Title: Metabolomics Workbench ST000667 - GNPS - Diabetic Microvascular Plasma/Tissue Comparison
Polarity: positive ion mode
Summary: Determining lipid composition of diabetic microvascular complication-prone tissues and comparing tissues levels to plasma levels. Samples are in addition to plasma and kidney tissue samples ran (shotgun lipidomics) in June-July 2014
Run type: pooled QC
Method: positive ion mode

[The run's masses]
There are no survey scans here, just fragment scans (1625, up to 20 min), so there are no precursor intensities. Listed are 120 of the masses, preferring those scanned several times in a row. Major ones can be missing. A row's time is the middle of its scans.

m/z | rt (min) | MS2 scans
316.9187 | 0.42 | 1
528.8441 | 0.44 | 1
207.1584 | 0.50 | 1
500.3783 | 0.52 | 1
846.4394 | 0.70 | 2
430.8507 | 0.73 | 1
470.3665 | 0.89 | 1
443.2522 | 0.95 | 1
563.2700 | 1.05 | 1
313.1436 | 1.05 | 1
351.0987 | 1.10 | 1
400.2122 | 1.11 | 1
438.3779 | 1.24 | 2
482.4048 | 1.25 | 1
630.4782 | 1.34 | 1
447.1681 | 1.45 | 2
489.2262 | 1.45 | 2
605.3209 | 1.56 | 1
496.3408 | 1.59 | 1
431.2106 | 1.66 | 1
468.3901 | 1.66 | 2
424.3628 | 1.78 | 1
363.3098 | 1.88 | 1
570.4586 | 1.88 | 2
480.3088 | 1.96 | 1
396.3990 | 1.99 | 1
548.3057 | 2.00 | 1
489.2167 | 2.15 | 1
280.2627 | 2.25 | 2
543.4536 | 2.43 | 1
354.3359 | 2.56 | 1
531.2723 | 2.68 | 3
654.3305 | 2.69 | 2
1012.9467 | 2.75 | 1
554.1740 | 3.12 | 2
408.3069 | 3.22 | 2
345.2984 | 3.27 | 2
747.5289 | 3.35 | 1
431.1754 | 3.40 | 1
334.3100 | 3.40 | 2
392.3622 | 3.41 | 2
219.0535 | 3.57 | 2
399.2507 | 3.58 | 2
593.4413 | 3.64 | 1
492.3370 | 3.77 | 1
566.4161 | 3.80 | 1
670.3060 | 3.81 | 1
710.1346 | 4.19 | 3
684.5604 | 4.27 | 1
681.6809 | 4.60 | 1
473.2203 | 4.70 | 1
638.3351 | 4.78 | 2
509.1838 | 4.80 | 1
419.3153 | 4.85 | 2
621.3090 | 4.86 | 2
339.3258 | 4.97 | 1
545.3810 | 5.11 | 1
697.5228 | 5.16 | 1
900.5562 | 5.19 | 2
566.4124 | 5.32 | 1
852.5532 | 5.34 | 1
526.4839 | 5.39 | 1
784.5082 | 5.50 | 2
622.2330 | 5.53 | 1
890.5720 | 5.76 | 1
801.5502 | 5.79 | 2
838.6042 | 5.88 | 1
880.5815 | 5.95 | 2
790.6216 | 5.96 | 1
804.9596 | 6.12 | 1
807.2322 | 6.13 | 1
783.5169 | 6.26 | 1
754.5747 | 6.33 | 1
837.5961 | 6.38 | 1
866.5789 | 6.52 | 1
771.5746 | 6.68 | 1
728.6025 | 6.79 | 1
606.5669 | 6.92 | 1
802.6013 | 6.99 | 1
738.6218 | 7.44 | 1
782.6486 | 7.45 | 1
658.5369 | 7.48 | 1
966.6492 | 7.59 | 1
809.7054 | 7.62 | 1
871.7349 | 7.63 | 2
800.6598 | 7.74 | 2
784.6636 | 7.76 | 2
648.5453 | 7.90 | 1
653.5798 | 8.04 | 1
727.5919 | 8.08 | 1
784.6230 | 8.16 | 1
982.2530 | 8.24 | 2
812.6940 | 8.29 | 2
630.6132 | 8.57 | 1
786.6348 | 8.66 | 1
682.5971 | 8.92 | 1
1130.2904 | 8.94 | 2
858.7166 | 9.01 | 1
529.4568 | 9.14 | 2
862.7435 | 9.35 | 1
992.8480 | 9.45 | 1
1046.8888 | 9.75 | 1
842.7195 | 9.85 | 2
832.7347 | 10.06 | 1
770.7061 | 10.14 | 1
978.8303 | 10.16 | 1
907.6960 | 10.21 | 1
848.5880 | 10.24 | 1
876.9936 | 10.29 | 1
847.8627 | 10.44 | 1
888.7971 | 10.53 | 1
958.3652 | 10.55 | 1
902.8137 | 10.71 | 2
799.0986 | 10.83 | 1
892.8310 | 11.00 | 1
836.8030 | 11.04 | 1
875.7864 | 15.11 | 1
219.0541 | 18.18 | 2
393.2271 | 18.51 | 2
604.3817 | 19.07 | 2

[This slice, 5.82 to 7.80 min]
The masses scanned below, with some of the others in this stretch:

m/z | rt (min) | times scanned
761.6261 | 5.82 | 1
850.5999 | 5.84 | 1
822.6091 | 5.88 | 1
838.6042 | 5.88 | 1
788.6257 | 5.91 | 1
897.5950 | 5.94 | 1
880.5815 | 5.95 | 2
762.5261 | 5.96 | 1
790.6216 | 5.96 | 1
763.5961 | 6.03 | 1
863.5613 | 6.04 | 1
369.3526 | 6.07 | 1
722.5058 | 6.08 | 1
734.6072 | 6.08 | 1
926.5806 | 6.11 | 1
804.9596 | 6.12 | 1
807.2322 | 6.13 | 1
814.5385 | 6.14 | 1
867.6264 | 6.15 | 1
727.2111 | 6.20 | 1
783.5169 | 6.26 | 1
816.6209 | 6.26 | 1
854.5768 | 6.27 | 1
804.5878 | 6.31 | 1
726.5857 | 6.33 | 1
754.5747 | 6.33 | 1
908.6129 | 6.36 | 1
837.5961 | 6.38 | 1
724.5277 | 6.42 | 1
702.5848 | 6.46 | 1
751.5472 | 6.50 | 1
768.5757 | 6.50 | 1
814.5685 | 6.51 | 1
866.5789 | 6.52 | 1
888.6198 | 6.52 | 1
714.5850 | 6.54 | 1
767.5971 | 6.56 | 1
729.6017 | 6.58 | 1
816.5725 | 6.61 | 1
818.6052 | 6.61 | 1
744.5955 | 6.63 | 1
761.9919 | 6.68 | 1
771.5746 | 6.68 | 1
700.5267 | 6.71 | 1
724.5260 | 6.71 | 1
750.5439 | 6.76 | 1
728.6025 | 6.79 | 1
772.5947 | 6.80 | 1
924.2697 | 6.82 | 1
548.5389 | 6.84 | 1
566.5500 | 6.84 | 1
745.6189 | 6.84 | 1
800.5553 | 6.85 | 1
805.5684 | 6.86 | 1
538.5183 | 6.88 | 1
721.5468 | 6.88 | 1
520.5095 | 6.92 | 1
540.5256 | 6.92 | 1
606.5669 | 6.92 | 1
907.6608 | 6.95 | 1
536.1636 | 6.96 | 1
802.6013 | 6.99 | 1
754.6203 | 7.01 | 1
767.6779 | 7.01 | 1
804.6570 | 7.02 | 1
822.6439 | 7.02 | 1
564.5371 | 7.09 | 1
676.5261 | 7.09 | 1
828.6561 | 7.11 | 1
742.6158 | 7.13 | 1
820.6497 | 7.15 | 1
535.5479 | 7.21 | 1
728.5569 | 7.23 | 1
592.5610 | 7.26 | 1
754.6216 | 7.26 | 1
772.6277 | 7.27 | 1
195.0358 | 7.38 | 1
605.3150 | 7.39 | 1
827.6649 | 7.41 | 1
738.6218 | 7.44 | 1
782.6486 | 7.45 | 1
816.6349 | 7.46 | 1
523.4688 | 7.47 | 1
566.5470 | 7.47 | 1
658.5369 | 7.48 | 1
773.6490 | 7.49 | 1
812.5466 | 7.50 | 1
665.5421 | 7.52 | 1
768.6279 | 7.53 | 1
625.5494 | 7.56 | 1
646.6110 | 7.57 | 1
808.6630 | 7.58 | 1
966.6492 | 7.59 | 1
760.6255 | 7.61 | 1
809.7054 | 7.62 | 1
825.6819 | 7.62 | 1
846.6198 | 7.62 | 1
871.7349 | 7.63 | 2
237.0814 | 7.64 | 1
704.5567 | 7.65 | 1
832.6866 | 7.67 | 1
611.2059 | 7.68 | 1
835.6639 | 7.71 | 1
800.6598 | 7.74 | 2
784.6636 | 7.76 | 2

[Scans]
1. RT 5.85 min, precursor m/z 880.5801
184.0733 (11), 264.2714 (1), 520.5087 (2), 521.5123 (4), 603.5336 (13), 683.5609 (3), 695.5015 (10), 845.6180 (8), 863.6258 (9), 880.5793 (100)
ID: [M+H]+ of PC 44:11, C52H82NO8P (rule-based lipid annotation).
Peaks: 880.5793 C52H83NO8P+ (precursor); 603.5336 C39H71O4+; 521.5123 C38H65+; 520.5087 C34H66NO2+; 184.0733 C5H15NO4P+

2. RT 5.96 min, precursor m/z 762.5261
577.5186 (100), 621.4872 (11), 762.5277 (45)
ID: Composition C40H77NO10P+; not identified further. Likely class: Glycerophospholipids.
Peaks: 762.5277 C40H77NO10P+ (precursor); 621.4872 C34H70O7P+; 577.5186 C37H69O4+

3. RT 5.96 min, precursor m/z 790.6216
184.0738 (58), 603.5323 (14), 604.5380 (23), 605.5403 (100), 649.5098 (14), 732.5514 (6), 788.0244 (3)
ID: Composition C44H89NO8P+; not identified further. Likely class: Glycerophospholipids.
Peaks: 732.5514 C40H79NO8P+ (C4H10 lost); 184.0738 C5H15NO4P+

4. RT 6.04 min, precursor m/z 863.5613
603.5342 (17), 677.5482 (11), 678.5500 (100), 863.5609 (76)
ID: Composition C45H84O13P+; not identified further. This ion alone may not settle the call.

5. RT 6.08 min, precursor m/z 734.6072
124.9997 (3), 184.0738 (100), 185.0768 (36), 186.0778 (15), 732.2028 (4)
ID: Level 3: PC O-33:0 | C41H84NO7P | [M+H]+. Sum composition; the individual chains are not resolved.
Peaks: 184.0738 C5H15NO4P+

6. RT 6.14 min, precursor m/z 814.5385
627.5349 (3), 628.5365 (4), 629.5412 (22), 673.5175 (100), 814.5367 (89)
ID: Ion formula probably C47H77NO8P+.

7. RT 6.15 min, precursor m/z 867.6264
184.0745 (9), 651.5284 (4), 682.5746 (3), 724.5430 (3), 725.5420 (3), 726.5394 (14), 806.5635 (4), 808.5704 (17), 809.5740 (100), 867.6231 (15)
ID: A weak lead: SM 45:7;O2, C50H89N2O6P, [M+Na]+.
Peaks: 809.5740 C47H81NNaO6P+•

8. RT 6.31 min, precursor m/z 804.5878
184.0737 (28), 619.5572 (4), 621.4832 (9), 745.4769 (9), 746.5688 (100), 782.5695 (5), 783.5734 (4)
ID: Ion formula probably C47H83NO7P+. This spectrum alone may not be enough to confirm it.

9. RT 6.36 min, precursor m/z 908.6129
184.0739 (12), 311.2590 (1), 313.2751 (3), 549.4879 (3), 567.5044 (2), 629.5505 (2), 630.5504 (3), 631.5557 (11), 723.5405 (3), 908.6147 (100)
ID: Ion formula probably C47H89NO13P+. The selected precursor is its M+2 isotope peak.

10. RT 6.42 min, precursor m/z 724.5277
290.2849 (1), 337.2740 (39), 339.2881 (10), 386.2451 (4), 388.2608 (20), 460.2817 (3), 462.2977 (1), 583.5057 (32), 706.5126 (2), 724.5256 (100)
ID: A weak lead: PE O-36:5, C41H74NO7P, [M+H]+.
Peaks: 724.5256 C41H75NO7P+ (precursor); 460.2817 C23H43NO6P+; 388.2608 C20H39NO4P+; 386.2451 C20H37NO4P+; 339.2881 C21H39O3+; 337.2740 C21H37O3+

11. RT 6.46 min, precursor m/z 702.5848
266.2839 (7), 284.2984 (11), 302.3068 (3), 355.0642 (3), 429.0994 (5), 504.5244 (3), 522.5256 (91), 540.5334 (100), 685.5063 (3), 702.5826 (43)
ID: [M+H]+ of C40H79NO8. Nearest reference: HexCer 34:0;O2; the fit is partial. Belongs to hexosylceramide.
Peaks: 702.5826 C40H80NO8+ (precursor); 540.5334 C34H70NO3+; 522.5256 C34H68NO2+; 266.2839 C18H36N+

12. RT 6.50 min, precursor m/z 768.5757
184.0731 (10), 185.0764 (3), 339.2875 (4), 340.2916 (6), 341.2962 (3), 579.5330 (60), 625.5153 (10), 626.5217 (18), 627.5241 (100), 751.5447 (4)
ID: PG 34:0, C40H79O10P, [M+NH4]+; phosphatidylglycerol (or its isomer BMP) by its class-specific fragments.
Peaks: 627.5241 C37H71O7+; 625.5153 C34H74O7P+; 579.5330 C37H71O4+

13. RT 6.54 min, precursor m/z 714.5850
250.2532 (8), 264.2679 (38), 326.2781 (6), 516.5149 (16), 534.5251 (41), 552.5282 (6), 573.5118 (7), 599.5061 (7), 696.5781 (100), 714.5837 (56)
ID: hexosylceramide; HexCer 18:1;O2/17:0; C41H79NO8; [M+H]+.
Peaks: 714.5837 C41H80NO8+ (precursor); 696.5781 C41H78NO7+ (H2O lost); 599.5061 C39H67O4+; 573.5118 C34H69O6+; 534.5251 C35H68NO2+; 516.5149 C35H66NO+; 264.2679 C18H34N+; 250.2532 C17H32N+

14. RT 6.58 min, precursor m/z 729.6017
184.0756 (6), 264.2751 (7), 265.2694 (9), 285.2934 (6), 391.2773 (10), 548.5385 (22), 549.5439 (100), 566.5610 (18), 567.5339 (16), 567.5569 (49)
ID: Precursor loses C6H10O5 to 567.5569, C6H12O6 to 549.5439.

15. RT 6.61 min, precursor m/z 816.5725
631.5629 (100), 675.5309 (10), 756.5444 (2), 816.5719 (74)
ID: Fragments are those of a phosphatidylserine. Mass fits PS 38:2, C44H82NO10P, as [M+H]+. Sum composition; the individual chains are not resolved.
Peaks: 816.5719 C44H83NO10P+ (precursor); 675.5309 C38H76O7P+

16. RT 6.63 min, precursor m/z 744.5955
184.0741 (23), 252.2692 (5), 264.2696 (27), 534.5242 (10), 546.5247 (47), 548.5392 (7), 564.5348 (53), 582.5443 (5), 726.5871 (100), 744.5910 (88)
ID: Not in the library, but it fragments like HexCer 35:1;O2 offset by +30.0106 = +CH2O. (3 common, 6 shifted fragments) Likely C42H81NO9, observed as [M+H]+. The formula is firmer than the structure.
Peaks: 564.5348 C36H70NO3+; 548.5392 C36H70NO2+; 546.5247 C36H68NO2+; 534.5242 C35H68NO2+; 264.2696 C18H34N+; 252.2692 C17H34N+

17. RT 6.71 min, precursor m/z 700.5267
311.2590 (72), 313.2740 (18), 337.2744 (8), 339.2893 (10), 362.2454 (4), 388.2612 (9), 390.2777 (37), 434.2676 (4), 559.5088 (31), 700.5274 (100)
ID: Ion C39H75NO7P+, likely [M+H]+ of C39H74NO7P; structure open. Likely class: Glycerophospholipids.
Peaks: 700.5274 C39H75NO7P+ (precursor); 559.5088 C37H67O3+; 434.2676 C21H41NO6P+; 390.2777 C20H41NO4P+; 388.2612 C20H39NO4P+; 362.2454 C18H37NO4P+; 339.2893 C21H39O3+; 337.2744 C21H37O3+; 313.2740 C19H37O3+; 311.2590 C19H35O3+

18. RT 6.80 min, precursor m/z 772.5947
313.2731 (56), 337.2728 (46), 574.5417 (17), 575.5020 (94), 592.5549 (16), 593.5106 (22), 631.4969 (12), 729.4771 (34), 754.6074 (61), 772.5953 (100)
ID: MGDG 16:0_18:2, C43H78O10, [M+NH4]+; monogalactosyldiacylglycerol by its class-specific fragments. Chain lengths come from the fragments; sn-positions and double-bond positions are open.
Peaks: 772.5953 C43H82NO10+ (precursor); 575.5020 C37H67O4+; 574.5417 C34H72NO5+; 337.2728 C21H37O3+; 313.2731 C19H37O3+

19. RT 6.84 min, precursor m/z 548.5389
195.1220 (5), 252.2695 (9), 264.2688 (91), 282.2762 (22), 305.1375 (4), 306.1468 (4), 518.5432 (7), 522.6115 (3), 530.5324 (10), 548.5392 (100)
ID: Composition C36H70NO2+; not identified further. Likely class: Sphingolipids.
Peaks: 548.5392 C36H70NO2+ (precursor); 530.5324 C36H68NO+ (H2O lost); 264.2688 C18H34N+; 252.2695 C17H34N+

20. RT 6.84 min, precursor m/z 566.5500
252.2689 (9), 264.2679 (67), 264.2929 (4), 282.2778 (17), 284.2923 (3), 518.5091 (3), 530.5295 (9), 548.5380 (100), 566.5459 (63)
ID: The fragments point to ceramide: Cer 18:1;O2/18:0, C36H71NO3, [M+H]+. Double-bond positions are not determined.
Peaks: 566.5459 C36H72NO3+ (precursor); 548.5380 C36H70NO2+ (H2O lost); 530.5295 C36H68NO+ (2 H2O lost); 264.2679 C18H34N+; 252.2689 C17H34N+

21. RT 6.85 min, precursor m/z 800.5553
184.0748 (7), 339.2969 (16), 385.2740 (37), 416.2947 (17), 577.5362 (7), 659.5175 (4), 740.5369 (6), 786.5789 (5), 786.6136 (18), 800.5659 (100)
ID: Ion C47H79NO7P+, likely [M+H]+ of C47H78NO7P; structure open. Likely class: Glycerophospholipids.
Peaks: 800.5659 C47H79NO7P+ (precursor); 740.5369 C45H75NO5P+ (C2H4O2 lost); 659.5175 C41H72O4P+; 184.0748 C5H15NO4P+

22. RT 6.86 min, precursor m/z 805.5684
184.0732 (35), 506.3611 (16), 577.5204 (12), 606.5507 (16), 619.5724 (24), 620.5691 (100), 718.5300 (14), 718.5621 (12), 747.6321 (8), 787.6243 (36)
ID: Ion formula probably C42H82N2O10P+.
Peaks: 506.3611 C26H53NO6P+; 184.0732 C5H15NO4P+

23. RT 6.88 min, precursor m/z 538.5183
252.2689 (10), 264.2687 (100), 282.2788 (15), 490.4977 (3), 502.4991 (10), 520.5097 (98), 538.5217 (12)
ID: Fragments are those of a ceramide. Mass fits Cer 18:1;O2/16:0, C34H67NO3, as [M+H]+.
Peaks: 538.5217 C34H68NO3+ (precursor); 520.5097 C34H66NO2+ (H2O lost); 502.4991 C34H64NO+ (2 H2O lost); 282.2788 C18H36NO+; 264.2687 C18H34N+; 252.2689 C17H34N+

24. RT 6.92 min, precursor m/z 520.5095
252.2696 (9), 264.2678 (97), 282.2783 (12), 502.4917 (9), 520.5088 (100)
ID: Appears at about the same time as scan 23, and the two masses fit one molecule, C34H67NO3, as [M+H]+ there and [M+H-H2O]+ here. That would make the ion C34H66NO2+.
Peaks: 520.5088 C34H66NO2+ (precursor); 282.2783 C18H36NO+; 264.2678 C18H34N+; 252.2696 C17H34N+

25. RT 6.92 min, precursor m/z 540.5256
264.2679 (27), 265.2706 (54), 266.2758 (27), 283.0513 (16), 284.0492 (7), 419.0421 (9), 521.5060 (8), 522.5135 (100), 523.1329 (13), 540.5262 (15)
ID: Ion formula probably C34H68NO3+. The selected precursor is its M+2 isotope peak.

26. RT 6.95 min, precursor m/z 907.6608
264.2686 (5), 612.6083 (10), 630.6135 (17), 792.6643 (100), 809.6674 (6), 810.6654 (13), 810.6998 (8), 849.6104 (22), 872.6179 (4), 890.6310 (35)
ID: Ion C48H95N2O11S+, likely [M+NH4]+ of C48H91NO11S; structure open. Likely class: Sphingolipids.
Peaks: 849.6104 C46H89O11S+ (C2H6N2 lost); 810.6654 C44H92NO11+ (C4H3NS lost); 612.6083 C42H78NO+; 264.2686 C18H34N+

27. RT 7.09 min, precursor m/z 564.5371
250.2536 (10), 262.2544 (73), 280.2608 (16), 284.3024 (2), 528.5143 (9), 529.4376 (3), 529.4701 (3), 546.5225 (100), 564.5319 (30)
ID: A weak lead: Cer 36:2;O2, C36H69NO3, [M+H]+.
Peaks: 564.5319 C36H70NO3+ (precursor); 546.5225 C36H68NO2+ (H2O lost); 528.5143 C36H66NO+ (2 H2O lost); 262.2544 C18H32N+; 250.2536 C17H32N+

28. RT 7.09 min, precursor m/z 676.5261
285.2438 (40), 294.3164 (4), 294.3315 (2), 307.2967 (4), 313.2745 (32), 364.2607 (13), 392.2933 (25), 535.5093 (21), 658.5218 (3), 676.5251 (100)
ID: Ion C37H75NO7P+, likely [M+H]+ of C37H74NO7P; structure open. Likely class: Glycerophospholipids.
Peaks: 676.5251 C37H75NO7P+ (precursor); 658.5218 C37H73NO6P+ (H2O lost); 535.5093 C35H67O3+; 392.2933 C20H43NO4P+; 364.2607 C18H39NO4P+; 313.2745 C19H37O3+; 294.3164 C20H40N+; 285.2438 C17H33O3+

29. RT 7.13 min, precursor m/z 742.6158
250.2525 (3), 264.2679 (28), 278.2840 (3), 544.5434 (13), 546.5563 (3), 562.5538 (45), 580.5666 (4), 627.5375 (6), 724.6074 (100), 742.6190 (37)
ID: [M+H]+ of HexCer 37:1;O2, C43H83NO8.
Peaks: 742.6190 C43H84NO8+ (precursor); 724.6074 C43H82NO7+ (H2O lost); 627.5375 C41H71O4+; 580.5666 C37H74NO3+; 562.5538 C37H72NO2+; 544.5434 C37H70NO+; 264.2679 C18H34N+

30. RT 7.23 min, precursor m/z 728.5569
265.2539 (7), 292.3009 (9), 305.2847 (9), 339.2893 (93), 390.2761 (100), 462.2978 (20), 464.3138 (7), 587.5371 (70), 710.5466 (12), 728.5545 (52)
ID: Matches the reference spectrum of PE O-36:3: C41H78NO7P, ion [M+H]+. Sum composition; the individual chains are not resolved. Compound class: ether phosphatidylethanolamine.
Peaks: 728.5545 C41H79NO7P+ (precursor); 462.2978 C23H45NO6P+; 390.2761 C20H41NO4P+; 339.2893 C21H39O3+; 305.2847 C21H37O+; 292.3009 C20H38N+; 265.2539 C18H33O+

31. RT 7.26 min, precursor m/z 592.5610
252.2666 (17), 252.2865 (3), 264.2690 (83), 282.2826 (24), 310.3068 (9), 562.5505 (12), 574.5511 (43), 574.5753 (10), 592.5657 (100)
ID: [M+H]+ of Cer 18:1;O2/20:1, C38H73NO3 (rule-based lipid annotation). Double-bond positions are not determined.
Peaks: 592.5657 C38H74NO3+ (precursor); 264.2690 C18H34N+

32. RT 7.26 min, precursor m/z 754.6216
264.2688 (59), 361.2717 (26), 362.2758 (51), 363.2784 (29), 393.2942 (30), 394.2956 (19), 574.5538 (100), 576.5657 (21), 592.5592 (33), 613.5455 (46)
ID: A weak lead: HexCer 38:2;O2, C44H83NO8, [M+H]+.
Peaks: 613.5455 C37H73O6+; 592.5592 C42H72O+•; 576.5657 C42H72+•; 574.5538 C38H72NO2+; 394.2956 C23H40NO4+; 363.2784 C22H37NO3+•; 264.2688 C18H34N+

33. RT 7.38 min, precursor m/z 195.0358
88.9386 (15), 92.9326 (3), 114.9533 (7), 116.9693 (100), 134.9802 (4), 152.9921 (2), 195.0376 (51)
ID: Likely inorganic or metal-containing ion.

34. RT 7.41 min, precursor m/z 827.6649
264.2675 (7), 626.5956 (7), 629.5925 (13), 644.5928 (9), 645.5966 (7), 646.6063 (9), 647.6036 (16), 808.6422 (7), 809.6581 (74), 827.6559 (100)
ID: Precursor loses H2O to 809.6581, C6H12O6 to 647.6036.

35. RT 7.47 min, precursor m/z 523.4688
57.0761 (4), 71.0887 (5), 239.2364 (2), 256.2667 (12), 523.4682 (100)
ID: Ion formula probably C31H64NaO4+. This ion alone may not settle the call.

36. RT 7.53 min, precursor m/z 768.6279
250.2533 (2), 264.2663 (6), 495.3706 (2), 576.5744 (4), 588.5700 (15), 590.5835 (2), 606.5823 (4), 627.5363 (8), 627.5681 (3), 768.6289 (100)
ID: Precursor loses C6H10O5 to 606.5823, C6H12O6 to 588.5700.

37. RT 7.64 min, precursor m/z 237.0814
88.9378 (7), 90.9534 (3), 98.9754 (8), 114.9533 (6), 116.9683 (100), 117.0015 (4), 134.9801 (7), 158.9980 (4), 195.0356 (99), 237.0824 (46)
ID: Likely inorganic or metal-containing ion.

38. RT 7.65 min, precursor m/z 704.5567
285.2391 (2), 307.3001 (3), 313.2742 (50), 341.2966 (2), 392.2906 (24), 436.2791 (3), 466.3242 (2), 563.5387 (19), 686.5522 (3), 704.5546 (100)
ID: Precursor loses C2H8NO4P to 563.5387. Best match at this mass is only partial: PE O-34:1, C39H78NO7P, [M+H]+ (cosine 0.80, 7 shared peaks).

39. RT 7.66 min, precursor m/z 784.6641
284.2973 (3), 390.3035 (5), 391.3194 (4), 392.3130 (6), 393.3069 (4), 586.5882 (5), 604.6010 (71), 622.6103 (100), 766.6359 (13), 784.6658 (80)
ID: Ion C46H90NO8+, likely [M+H]+ of C46H89NO8; structure open.
Peaks: 784.6658 C46H90NO8+ (precursor); 766.6359 C46H86O8+•; 622.6103 C44H78O+•; 604.6010 C40H78NO2+; 391.3194 C25H43O3+; 390.3035 C24H40NO3+

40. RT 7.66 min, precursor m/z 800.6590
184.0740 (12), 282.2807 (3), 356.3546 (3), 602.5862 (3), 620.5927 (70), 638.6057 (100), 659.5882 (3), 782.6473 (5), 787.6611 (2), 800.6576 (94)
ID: Likely the lipid HexCer 40:1;O3 (C46H89NO9, [M+H]+).
Peaks: 800.6576 C46H90NO9+ (precursor); 782.6473 C46H88NO8+ (H2O lost); 638.6057 C40H80NO4+; 620.5927 C44H76O+•

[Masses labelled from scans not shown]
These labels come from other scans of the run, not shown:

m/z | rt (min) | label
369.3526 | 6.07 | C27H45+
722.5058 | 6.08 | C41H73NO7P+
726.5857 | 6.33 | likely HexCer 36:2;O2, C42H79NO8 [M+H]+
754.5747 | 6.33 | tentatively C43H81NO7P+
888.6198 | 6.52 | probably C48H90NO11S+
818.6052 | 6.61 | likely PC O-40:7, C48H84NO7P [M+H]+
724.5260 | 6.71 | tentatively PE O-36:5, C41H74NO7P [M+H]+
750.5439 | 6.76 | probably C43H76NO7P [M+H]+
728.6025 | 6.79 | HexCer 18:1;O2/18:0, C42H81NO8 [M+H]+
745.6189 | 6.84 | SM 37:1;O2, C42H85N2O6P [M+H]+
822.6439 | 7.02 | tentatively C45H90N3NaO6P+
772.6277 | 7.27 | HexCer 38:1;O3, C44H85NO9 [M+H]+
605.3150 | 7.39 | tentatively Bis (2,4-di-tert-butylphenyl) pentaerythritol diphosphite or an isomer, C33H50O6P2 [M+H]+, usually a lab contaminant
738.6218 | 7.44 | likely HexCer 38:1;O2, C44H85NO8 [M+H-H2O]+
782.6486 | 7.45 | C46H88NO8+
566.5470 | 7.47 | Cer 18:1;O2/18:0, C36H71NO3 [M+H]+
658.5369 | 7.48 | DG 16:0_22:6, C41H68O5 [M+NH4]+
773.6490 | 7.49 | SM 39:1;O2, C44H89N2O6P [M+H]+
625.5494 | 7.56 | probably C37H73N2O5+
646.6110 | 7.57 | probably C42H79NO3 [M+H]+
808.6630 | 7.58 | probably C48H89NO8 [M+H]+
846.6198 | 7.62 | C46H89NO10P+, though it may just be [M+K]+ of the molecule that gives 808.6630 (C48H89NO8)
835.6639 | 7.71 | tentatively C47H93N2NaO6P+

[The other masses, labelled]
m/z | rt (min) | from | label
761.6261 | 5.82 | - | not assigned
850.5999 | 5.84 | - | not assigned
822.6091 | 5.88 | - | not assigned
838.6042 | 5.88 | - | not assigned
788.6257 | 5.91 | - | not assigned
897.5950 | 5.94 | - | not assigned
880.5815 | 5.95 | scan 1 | PC 44:11, C52H82NO8P [M+H]+
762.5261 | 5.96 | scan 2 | C40H77NO10P+
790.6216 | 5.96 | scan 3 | C44H89NO8P+
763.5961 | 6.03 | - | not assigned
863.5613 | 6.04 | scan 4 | probably C45H84O13P+
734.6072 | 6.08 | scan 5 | PC O-33:0, C41H84NO7P [M+H]+
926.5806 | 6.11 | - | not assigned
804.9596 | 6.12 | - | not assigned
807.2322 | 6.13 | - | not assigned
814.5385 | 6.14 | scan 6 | tentatively C47H77NO8P+
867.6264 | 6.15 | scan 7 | tentatively SM 45:7;O2, C50H89N2O6P [M+Na]+
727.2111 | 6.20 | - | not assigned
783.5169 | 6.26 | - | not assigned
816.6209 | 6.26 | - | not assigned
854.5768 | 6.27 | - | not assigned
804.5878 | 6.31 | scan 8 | tentatively C47H83NO7P+
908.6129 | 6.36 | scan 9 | perhaps an isotope peak of C47H89NO13P+
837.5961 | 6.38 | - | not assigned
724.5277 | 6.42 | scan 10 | tentatively PE O-36:5, C41H74NO7P [M+H]+
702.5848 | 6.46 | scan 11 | tentatively HexCer 34:0;O2 or an isomer, C40H79NO8 [M+H]+
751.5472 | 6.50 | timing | probably [M+H]+ of the molecule that gives 768.5757 (PG 34:0 or its isomer BMP)
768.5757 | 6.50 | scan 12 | PG 34:0 or its isomer BMP, C40H79O10P [M+NH4]+
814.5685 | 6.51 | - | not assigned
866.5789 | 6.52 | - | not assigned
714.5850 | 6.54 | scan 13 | HexCer 18:1;O2/17:0, C41H79NO8 [M+H]+
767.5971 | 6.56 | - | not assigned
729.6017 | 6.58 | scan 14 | not assigned
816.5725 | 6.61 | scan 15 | PS 38:2, C44H82NO10P [M+H]+
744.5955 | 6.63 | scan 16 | probably C42H81NO9 [M+H]+
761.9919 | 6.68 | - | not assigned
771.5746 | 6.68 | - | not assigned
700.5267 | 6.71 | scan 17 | probably C39H74NO7P [M+H]+
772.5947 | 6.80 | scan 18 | MGDG 16:0_18:2, C43H78O10 [M+NH4]+
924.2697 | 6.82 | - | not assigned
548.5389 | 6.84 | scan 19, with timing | probably [M+H-H2O]+ of the molecule that gives 566.5500 (Cer 18:1;O2/18:0)
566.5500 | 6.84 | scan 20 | Cer 18:1;O2/18:0, C36H71NO3 [M+H]+
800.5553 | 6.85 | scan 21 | probably C47H78NO7P [M+H]+
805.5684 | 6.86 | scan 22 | tentatively C42H82N2O10P+
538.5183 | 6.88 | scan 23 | Cer 18:1;O2/16:0, C34H67NO3 [M+H]+
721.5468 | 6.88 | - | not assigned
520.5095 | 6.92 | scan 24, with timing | probably [M+H-H2O]+ of the molecule that gives 538.5183 (Cer 18:1;O2/16:0)
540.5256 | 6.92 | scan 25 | perhaps an isotope peak of C34H68NO3+
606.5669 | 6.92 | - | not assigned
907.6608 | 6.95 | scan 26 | probably C48H91NO11S [M+NH4]+
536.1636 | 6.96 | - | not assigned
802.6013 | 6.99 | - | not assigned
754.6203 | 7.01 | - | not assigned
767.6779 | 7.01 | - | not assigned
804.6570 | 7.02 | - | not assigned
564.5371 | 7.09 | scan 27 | tentatively Cer 36:2;O2, C36H69NO3 [M+H]+
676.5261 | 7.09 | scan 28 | probably C37H74NO7P [M+H]+
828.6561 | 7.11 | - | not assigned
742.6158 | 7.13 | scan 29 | HexCer 37:1;O2, C43H83NO8 [M+H]+
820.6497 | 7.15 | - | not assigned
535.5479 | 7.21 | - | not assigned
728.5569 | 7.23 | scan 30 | putatively PE O-36:3, C41H78NO7P [M+H]+
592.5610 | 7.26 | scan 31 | Cer 18:1;O2/20:1, C38H73NO3 [M+H]+
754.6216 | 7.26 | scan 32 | tentatively HexCer 38:2;O2, C44H83NO8 [M+H]+
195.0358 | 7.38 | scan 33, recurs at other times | probably an inorganic or metal-containing ion (perhaps background, or a peak's tail)
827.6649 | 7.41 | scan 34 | not assigned
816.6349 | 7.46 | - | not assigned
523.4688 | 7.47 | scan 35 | tentatively C31H64NaO4+
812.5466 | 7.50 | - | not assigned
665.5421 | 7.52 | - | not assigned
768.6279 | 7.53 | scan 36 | not assigned
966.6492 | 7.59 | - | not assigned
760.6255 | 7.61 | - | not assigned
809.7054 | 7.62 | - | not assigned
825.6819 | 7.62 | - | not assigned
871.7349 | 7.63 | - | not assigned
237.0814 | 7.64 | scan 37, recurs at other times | probably an inorganic or metal-containing ion (perhaps background, or a peak's tail)
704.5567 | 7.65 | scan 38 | not assigned
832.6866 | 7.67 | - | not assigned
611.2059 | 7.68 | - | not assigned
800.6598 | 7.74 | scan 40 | likely HexCer 40:1;O3, C46H89NO9 [M+H]+
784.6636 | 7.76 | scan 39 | probably C46H89NO8 [M+H]+

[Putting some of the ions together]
- At 6.50 min, 2 masses probably come from one molecule, PG 34:0 or its isomer BMP (C40H79O10P): 768.5757 [M+NH4]+ and 751.5472 [M+H]+.
- At 6.84 min, 2 masses probably come from one molecule, Cer 18:1;O2/18:0 (C36H71NO3): 566.5500 [M+H]+ and 548.5389 [M+H-H2O]+.
- At 6.88 min, 2 masses probably come from one molecule, Cer 18:1;O2/16:0 (C34H67NO3): 538.5183 [M+H]+ and 520.5095 [M+H-H2O]+.